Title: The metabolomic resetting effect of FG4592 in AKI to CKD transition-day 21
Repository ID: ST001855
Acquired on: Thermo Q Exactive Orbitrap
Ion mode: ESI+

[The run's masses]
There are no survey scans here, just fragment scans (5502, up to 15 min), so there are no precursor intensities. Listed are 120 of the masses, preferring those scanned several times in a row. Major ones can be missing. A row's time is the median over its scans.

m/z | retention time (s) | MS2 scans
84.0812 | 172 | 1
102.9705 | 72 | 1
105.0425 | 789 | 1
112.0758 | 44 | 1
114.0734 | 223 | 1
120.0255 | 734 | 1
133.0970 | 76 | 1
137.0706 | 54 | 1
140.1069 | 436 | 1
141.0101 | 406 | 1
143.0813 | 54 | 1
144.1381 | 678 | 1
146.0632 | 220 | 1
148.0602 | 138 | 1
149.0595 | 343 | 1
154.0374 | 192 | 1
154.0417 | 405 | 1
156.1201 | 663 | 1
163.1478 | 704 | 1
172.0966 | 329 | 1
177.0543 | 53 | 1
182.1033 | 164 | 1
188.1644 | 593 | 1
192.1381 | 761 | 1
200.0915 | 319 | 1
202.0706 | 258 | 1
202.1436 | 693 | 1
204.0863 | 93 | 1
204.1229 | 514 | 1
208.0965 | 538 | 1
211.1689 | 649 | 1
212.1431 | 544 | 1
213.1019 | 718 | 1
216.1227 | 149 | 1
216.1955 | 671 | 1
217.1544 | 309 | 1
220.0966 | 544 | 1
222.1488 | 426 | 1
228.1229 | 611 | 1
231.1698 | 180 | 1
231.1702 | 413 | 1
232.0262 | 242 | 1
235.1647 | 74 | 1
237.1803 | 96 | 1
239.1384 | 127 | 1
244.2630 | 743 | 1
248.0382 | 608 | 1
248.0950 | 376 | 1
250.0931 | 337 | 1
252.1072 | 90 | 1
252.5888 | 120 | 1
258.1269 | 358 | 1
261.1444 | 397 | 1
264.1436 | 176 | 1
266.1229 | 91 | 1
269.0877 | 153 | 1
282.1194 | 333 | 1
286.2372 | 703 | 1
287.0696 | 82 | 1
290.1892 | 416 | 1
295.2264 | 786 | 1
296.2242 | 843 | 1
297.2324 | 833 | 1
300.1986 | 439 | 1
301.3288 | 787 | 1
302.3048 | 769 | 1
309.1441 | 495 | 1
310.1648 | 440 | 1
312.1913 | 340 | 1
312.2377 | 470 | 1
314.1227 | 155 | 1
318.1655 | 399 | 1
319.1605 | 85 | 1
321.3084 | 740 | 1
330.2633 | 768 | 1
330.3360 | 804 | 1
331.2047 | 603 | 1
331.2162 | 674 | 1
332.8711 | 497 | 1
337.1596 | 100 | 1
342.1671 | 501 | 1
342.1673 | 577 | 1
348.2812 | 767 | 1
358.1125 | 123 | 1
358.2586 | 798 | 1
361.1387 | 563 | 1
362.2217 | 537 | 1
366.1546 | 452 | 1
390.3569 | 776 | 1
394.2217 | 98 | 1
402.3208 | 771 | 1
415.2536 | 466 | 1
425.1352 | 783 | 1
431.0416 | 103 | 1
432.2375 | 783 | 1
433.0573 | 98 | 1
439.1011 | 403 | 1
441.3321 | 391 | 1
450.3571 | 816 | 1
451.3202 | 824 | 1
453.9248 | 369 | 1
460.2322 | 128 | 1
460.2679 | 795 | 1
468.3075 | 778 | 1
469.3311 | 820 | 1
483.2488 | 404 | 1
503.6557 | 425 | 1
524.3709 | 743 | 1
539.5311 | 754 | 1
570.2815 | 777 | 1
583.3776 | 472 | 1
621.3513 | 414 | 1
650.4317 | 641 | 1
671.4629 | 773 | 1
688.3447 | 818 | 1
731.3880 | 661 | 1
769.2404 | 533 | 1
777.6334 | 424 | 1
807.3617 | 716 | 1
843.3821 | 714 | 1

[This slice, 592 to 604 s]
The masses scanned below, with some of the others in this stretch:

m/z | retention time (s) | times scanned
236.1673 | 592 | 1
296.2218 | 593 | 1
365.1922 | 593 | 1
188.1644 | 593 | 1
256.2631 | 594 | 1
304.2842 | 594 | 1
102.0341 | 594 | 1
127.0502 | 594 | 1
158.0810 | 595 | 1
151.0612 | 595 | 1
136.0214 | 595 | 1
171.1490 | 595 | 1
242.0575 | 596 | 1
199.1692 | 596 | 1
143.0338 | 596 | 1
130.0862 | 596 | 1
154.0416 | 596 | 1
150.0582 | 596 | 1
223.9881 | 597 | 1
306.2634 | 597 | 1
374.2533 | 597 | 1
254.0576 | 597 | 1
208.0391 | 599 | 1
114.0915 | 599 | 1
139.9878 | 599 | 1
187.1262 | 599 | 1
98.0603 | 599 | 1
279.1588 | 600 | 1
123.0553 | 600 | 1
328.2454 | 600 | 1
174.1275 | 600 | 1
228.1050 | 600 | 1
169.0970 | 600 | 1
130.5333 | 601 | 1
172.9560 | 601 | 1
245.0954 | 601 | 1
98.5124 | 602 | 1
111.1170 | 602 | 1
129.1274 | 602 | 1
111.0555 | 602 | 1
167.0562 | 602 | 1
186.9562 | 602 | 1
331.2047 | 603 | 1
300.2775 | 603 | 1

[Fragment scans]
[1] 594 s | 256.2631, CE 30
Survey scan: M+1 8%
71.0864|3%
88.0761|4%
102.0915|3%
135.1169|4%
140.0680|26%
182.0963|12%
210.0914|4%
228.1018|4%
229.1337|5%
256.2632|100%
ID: Ion formula probably C16H34NO+.

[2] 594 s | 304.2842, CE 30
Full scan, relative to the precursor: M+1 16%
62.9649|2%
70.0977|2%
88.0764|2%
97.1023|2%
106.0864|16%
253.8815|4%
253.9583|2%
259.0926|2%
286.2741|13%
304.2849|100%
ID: C17H38NO3+; most likely C17H37NO3 as [M+H]+. No structure assigned.
Candidates for C17H37NO3 [M+H]+, with the chance of each:
- 0.20 CCCCCCCCCCCC(O)CN(CCO)CCO (in silico)
- 0.80 not listed

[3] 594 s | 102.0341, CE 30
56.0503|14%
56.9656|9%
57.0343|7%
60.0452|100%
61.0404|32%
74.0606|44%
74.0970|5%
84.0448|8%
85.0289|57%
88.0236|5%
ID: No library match. No formula scored well. The spectrum may be mixed.

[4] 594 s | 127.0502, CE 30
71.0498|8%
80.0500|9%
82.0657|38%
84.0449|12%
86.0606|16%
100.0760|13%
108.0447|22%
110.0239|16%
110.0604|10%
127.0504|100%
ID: C5H7N2O2+; most likely C5H6N2O2 as [M+H]+. No structure assigned. The spectrum may be mixed.

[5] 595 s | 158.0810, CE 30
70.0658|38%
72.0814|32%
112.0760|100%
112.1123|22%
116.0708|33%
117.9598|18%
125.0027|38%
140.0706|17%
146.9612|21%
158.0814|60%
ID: The ion is C7H12NO3+. Class: Carboxylic acids and derivatives.
Candidates for C7H11NO3 [M+H]+, with the chance of each:
- 0.21 N-acetylproline, CC(=O)N1CCCC1C(=O)O
- 0.79 not listed

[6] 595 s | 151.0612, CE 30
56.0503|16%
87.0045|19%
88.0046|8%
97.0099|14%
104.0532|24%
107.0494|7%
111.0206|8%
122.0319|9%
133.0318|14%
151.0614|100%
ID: Ion formula probably C5H12NO2S+. What was isolated is the M+1 isotope of that ion. The spectrum may be mixed.

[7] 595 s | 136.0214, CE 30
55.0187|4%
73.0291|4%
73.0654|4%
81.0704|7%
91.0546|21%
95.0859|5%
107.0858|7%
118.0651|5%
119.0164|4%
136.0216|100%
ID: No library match. No formula scored well. Fragments with one fitting formula: 73.0291 C3H5O2+. The spectrum may be mixed.

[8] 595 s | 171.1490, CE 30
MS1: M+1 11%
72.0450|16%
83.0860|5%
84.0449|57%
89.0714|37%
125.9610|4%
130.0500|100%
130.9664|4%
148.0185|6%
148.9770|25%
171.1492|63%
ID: Ion formula probably C9H19N2O+.

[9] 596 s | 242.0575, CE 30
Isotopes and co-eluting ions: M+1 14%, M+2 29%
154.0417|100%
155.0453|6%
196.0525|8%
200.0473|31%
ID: C11H13ClNO3+; most likely C11H12ClNO3 as [M+H]+. No structure assigned. Class: Carboxylic acids and derivatives.
Candidates for C11H12ClNO3 [M+H]+, with the chance of each:
- 0.19 N-acetyl-4-chlorophenylalanine, CC(=O)NC(Cc1ccc(Cl)cc1)C(=O)O
- 0.09 2-acetamido-3-(3-chlorophenyl)propanoic acid, CC(=O)NC(Cc1cccc(Cl)c1)C(=O)O
- 0.07 2-acetamido-3-(2-chlorophenyl)propanoic acid, CC(=O)NC(Cc1ccccc1Cl)C(=O)O
- 0.65 not listed

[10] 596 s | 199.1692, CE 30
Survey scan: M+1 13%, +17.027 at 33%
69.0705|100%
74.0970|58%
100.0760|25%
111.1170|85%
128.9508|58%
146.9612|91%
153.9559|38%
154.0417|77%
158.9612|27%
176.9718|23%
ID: The ion is C12H23O2+. Some main peaks are unassigned, so the spectrum may be mixed.

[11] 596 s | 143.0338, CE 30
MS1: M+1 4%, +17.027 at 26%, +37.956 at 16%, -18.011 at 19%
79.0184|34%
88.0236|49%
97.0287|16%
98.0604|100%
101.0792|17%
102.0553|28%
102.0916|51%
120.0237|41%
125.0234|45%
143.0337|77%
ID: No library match. No formula scored well. Losses from the precursor: H2O to 125.0234, CH2O2 to 97.0287, CH2O2 + H2O to 79.0184. Fragments with one fitting formula: 125.0234 C6H5O3+, 97.0287 C5H5O2+, 79.0184 C5H3O+.

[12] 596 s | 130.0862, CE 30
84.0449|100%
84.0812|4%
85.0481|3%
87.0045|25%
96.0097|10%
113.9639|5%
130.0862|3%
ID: C6H12NO2+; most likely C6H11NO2 as [M+H]+. No structure assigned. The spectrum may be mixed.

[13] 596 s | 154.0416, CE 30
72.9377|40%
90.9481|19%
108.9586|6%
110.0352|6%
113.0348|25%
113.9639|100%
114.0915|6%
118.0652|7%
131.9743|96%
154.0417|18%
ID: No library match. No formula scored well. Fragments with one fitting formula: 118.0652 C8H8N+. The spectrum may be mixed.

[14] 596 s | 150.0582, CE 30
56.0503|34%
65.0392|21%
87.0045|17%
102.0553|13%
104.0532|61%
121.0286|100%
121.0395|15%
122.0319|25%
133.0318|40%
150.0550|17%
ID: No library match. No formula scored well. Losses from the precursor: NH3 to 133.0318, CH2O2 to 104.0532. Fragments with one fitting formula: 102.0553 C4H8NO2+. The spectrum may be mixed.

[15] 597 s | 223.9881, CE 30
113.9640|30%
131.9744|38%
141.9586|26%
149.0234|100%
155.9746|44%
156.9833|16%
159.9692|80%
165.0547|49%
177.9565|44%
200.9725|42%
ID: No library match. No formula scored well. The spectrum may be mixed.

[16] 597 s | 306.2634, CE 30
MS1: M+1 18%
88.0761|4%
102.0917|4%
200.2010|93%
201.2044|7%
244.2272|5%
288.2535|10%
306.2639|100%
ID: C16H36NO4+; most likely C16H35NO4 as [M+H]+. No structure assigned.

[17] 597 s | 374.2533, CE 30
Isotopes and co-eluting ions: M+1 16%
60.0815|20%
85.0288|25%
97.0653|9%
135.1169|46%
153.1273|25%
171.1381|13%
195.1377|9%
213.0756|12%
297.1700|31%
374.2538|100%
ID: acylcarnitine; CAR 12:1;O2; C19H35NO6; [M+H]+. Only the carbons, unsaturation and extra oxygens of the chain are known.

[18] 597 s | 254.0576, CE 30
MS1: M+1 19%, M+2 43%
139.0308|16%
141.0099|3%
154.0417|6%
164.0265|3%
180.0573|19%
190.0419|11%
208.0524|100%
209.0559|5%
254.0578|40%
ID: Ion formula probably C12H13ClNO3+.

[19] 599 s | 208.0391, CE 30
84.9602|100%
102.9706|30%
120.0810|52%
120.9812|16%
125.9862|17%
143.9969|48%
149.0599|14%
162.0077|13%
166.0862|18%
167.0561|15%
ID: Probably not a sample metabolite as such: calcium adduct ion, CaC7H10N3O2+. A better scan would help confirm this. The spectrum may be mixed.

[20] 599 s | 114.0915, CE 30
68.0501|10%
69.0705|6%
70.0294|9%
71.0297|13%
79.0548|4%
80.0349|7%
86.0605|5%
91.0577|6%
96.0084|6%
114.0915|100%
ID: C6H12NO+; most likely C6H11NO as [M+H]+. No structure assigned. The spectrum may be mixed.
Candidates for C6H11NO [M+H]+, with the chance of each:
- 0.15 Caprolactam, OC1=NCCCCC1
- 0.06 2-hydroxyhexanenitrile, CCCCC(O)C#N
- 0.79 not listed

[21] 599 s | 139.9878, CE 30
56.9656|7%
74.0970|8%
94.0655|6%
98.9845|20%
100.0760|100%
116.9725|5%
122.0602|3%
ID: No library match. No formula scored well. The spectrum may be mixed.

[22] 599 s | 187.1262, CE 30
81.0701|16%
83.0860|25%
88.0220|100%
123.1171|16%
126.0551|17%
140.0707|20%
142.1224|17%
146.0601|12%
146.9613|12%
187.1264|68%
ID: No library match. No formula scored well. Fragments with one fitting formula: 123.1171 C9H15+, 83.0860 C6H11+, 81.0701 C6H9+. The spectrum may be mixed.

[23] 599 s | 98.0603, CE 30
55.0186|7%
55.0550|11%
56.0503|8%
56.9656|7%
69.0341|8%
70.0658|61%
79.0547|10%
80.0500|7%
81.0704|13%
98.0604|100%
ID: Ion formula probably C5H8NO+. The spectrum may be mixed.

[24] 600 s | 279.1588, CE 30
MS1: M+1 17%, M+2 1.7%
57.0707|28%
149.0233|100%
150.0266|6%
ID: [M+H]+ of C16H22O4; a weak lead is Dibutyl phthalate, CCCCOC(=O)c1ccccc1C(=O)OCCCC or something close to it. Class: Benzene and substituted derivatives.

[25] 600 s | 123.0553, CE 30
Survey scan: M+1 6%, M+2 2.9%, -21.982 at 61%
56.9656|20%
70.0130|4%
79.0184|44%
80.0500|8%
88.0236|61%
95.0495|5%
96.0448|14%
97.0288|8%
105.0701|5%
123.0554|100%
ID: C6H7N2O+; most likely C6H6N2O as [M+H]+. No structure assigned.

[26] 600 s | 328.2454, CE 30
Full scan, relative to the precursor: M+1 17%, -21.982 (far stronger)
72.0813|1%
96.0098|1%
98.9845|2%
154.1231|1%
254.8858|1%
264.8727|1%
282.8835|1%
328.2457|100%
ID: Elutes with scan 16, and together they fit one molecule, C16H35NO4, as [M+H]+ there and [M+Na]+ here. That would make the ion C16H35NNaO4+.

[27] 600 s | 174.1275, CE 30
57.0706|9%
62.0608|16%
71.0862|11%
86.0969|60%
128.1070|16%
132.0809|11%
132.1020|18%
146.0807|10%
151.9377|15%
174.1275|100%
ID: Ion formula probably C12H16N+. The spectrum may be mixed.

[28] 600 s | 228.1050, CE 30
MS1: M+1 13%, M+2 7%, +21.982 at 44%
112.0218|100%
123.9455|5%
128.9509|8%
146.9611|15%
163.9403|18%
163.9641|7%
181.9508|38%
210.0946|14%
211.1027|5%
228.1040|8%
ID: Ion formula probably C11H18NO2S+.

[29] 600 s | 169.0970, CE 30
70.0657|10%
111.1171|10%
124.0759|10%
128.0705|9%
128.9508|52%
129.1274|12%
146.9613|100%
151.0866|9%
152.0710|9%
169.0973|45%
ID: Ion formula probably C8H13N2O2+. Some main peaks are unassigned, so the spectrum may be mixed. The spectrum may be mixed.

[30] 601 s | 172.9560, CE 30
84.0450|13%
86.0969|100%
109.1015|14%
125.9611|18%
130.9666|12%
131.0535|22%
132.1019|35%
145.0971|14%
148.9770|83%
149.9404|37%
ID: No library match. No formula scored well.

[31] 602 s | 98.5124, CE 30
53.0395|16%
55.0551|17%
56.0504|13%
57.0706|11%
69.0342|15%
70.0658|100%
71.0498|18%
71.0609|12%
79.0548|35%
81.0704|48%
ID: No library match. No formula scored well.

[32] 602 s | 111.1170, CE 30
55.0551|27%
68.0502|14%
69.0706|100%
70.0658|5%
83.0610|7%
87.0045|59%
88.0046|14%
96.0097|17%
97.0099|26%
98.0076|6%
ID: Ion formula probably C8H15+. The spectrum may be mixed.

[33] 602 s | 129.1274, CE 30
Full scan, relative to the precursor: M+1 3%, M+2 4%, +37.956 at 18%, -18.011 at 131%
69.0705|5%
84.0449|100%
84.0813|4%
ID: Ion formula probably C8H17O+. Another ion of the same compound would help confirm this. Some main peaks are unassigned, so the spectrum may be mixed.

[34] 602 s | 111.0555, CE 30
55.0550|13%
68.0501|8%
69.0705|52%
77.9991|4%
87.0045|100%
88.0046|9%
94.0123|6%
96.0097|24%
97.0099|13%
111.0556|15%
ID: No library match. No formula scored well. Fragments with one fitting formula: 68.0501 C4H6N+. The spectrum may be mixed.

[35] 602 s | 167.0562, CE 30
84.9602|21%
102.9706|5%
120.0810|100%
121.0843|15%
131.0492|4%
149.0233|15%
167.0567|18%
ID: Ion formula probably C6H7N4O2+. This spectrum alone may not be enough to confirm it. Some main peaks are unassigned, so the spectrum may be mixed. The spectrum may be mixed.

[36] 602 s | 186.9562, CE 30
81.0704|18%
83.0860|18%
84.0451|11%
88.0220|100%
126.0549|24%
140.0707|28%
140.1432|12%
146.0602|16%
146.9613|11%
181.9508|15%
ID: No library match. No formula scored well. The spectrum may be mixed.

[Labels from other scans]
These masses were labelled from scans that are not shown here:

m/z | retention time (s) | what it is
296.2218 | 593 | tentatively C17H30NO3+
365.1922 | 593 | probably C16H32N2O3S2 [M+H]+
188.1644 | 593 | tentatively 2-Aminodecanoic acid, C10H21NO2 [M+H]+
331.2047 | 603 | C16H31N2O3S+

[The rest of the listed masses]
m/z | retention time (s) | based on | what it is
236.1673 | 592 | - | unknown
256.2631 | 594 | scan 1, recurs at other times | tentatively C16H34NO+ (perhaps background, or a peak's tail)
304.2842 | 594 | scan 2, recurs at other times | probably C17H37NO3 [M+H]+ (perhaps background, or a peak's tail)
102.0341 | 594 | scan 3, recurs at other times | unknown (perhaps background, or a peak's tail)
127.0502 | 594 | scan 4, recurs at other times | probably C5H6N2O2 [M+H]+ (the spectrum may be mixed) (perhaps background, or a peak's tail)
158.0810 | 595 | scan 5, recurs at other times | C7H12NO3+ (perhaps background, or a peak's tail)
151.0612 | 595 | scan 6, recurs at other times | perhaps an isotope peak of C5H12NO2S+ (perhaps background, or a peak's tail)
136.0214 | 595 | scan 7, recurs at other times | unknown (perhaps background, or a peak's tail)
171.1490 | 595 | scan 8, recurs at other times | tentatively C9H19N2O+ (perhaps background, or a peak's tail)
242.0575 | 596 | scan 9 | probably C11H12ClNO3 [M+H]+
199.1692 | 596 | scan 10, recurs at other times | probably C12H23O2+ (the spectrum may be mixed) (perhaps background, or a peak's tail)
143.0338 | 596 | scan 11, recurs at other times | unknown (perhaps background, or a peak's tail)
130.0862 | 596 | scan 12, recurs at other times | probably C6H11NO2 [M+H]+ (the spectrum may be mixed) (perhaps background, or a peak's tail)
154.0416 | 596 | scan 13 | unknown
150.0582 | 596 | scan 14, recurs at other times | unknown (perhaps background, or a peak's tail)
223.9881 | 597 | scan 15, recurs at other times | unknown (perhaps background, or a peak's tail)
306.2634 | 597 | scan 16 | probably C16H35NO4 [M+H]+, in a PEG-type series, so probably a contaminant
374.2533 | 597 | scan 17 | CAR 12:1;O2, C19H35NO6 [M+H]+
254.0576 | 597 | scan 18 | tentatively C12H13ClNO3+
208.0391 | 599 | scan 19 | probably a calcium adduct ion
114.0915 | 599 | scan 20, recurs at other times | probably C6H11NO [M+H]+ (the spectrum may be mixed) (perhaps background, or a peak's tail)
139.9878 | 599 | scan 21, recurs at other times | unknown (perhaps background, or a peak's tail)
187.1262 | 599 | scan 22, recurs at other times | unknown (perhaps background, or a peak's tail)
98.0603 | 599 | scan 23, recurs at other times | tentatively C5H8NO+ (the spectrum may be mixed) (perhaps background, or a peak's tail)
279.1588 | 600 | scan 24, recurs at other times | tentatively Dibutyl phthalate or an isomer, C16H22O4 [M+H]+, usually a lab contaminant (perhaps background, or a peak's tail)
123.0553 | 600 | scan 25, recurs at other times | probably C6H6N2O [M+H]+ (perhaps background, or a peak's tail)
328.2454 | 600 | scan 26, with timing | probably [M+Na]+ of the molecule that gives 306.2634 (C16H35NO4), in a PEG-type series, so probably a contaminant
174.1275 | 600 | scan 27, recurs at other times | tentatively C12H16N+ (the spectrum may be mixed) (perhaps background, or a peak's tail)
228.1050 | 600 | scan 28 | tentatively C11H18NO2S+
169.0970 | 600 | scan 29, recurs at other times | tentatively C8H13N2O2+ (the spectrum may be mixed) (perhaps background, or a peak's tail)
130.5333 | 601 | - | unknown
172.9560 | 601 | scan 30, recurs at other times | unknown (perhaps background, or a peak's tail)
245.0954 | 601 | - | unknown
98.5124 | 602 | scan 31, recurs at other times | unknown (perhaps background, or a peak's tail)
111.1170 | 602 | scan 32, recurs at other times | tentatively C8H15+ (the spectrum may be mixed) (perhaps background, or a peak's tail)
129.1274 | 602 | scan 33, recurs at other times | tentatively C8H17O+ (the spectrum may be mixed) (perhaps background, or a peak's tail)
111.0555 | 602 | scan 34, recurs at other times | unknown (perhaps background, or a peak's tail)
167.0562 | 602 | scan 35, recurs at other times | tentatively C6H7N4O2+ (the spectrum may be mixed) (perhaps background, or a peak's tail)
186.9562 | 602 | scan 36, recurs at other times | unknown (perhaps background, or a peak's tail)
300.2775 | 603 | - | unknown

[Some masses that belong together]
- At 597 s, 2 masses probably come from one molecule, C16H35NO4, in a PEG-type series, so probably a contaminant: 306.2634 [M+H]+ and 328.2454 [M+Na]+.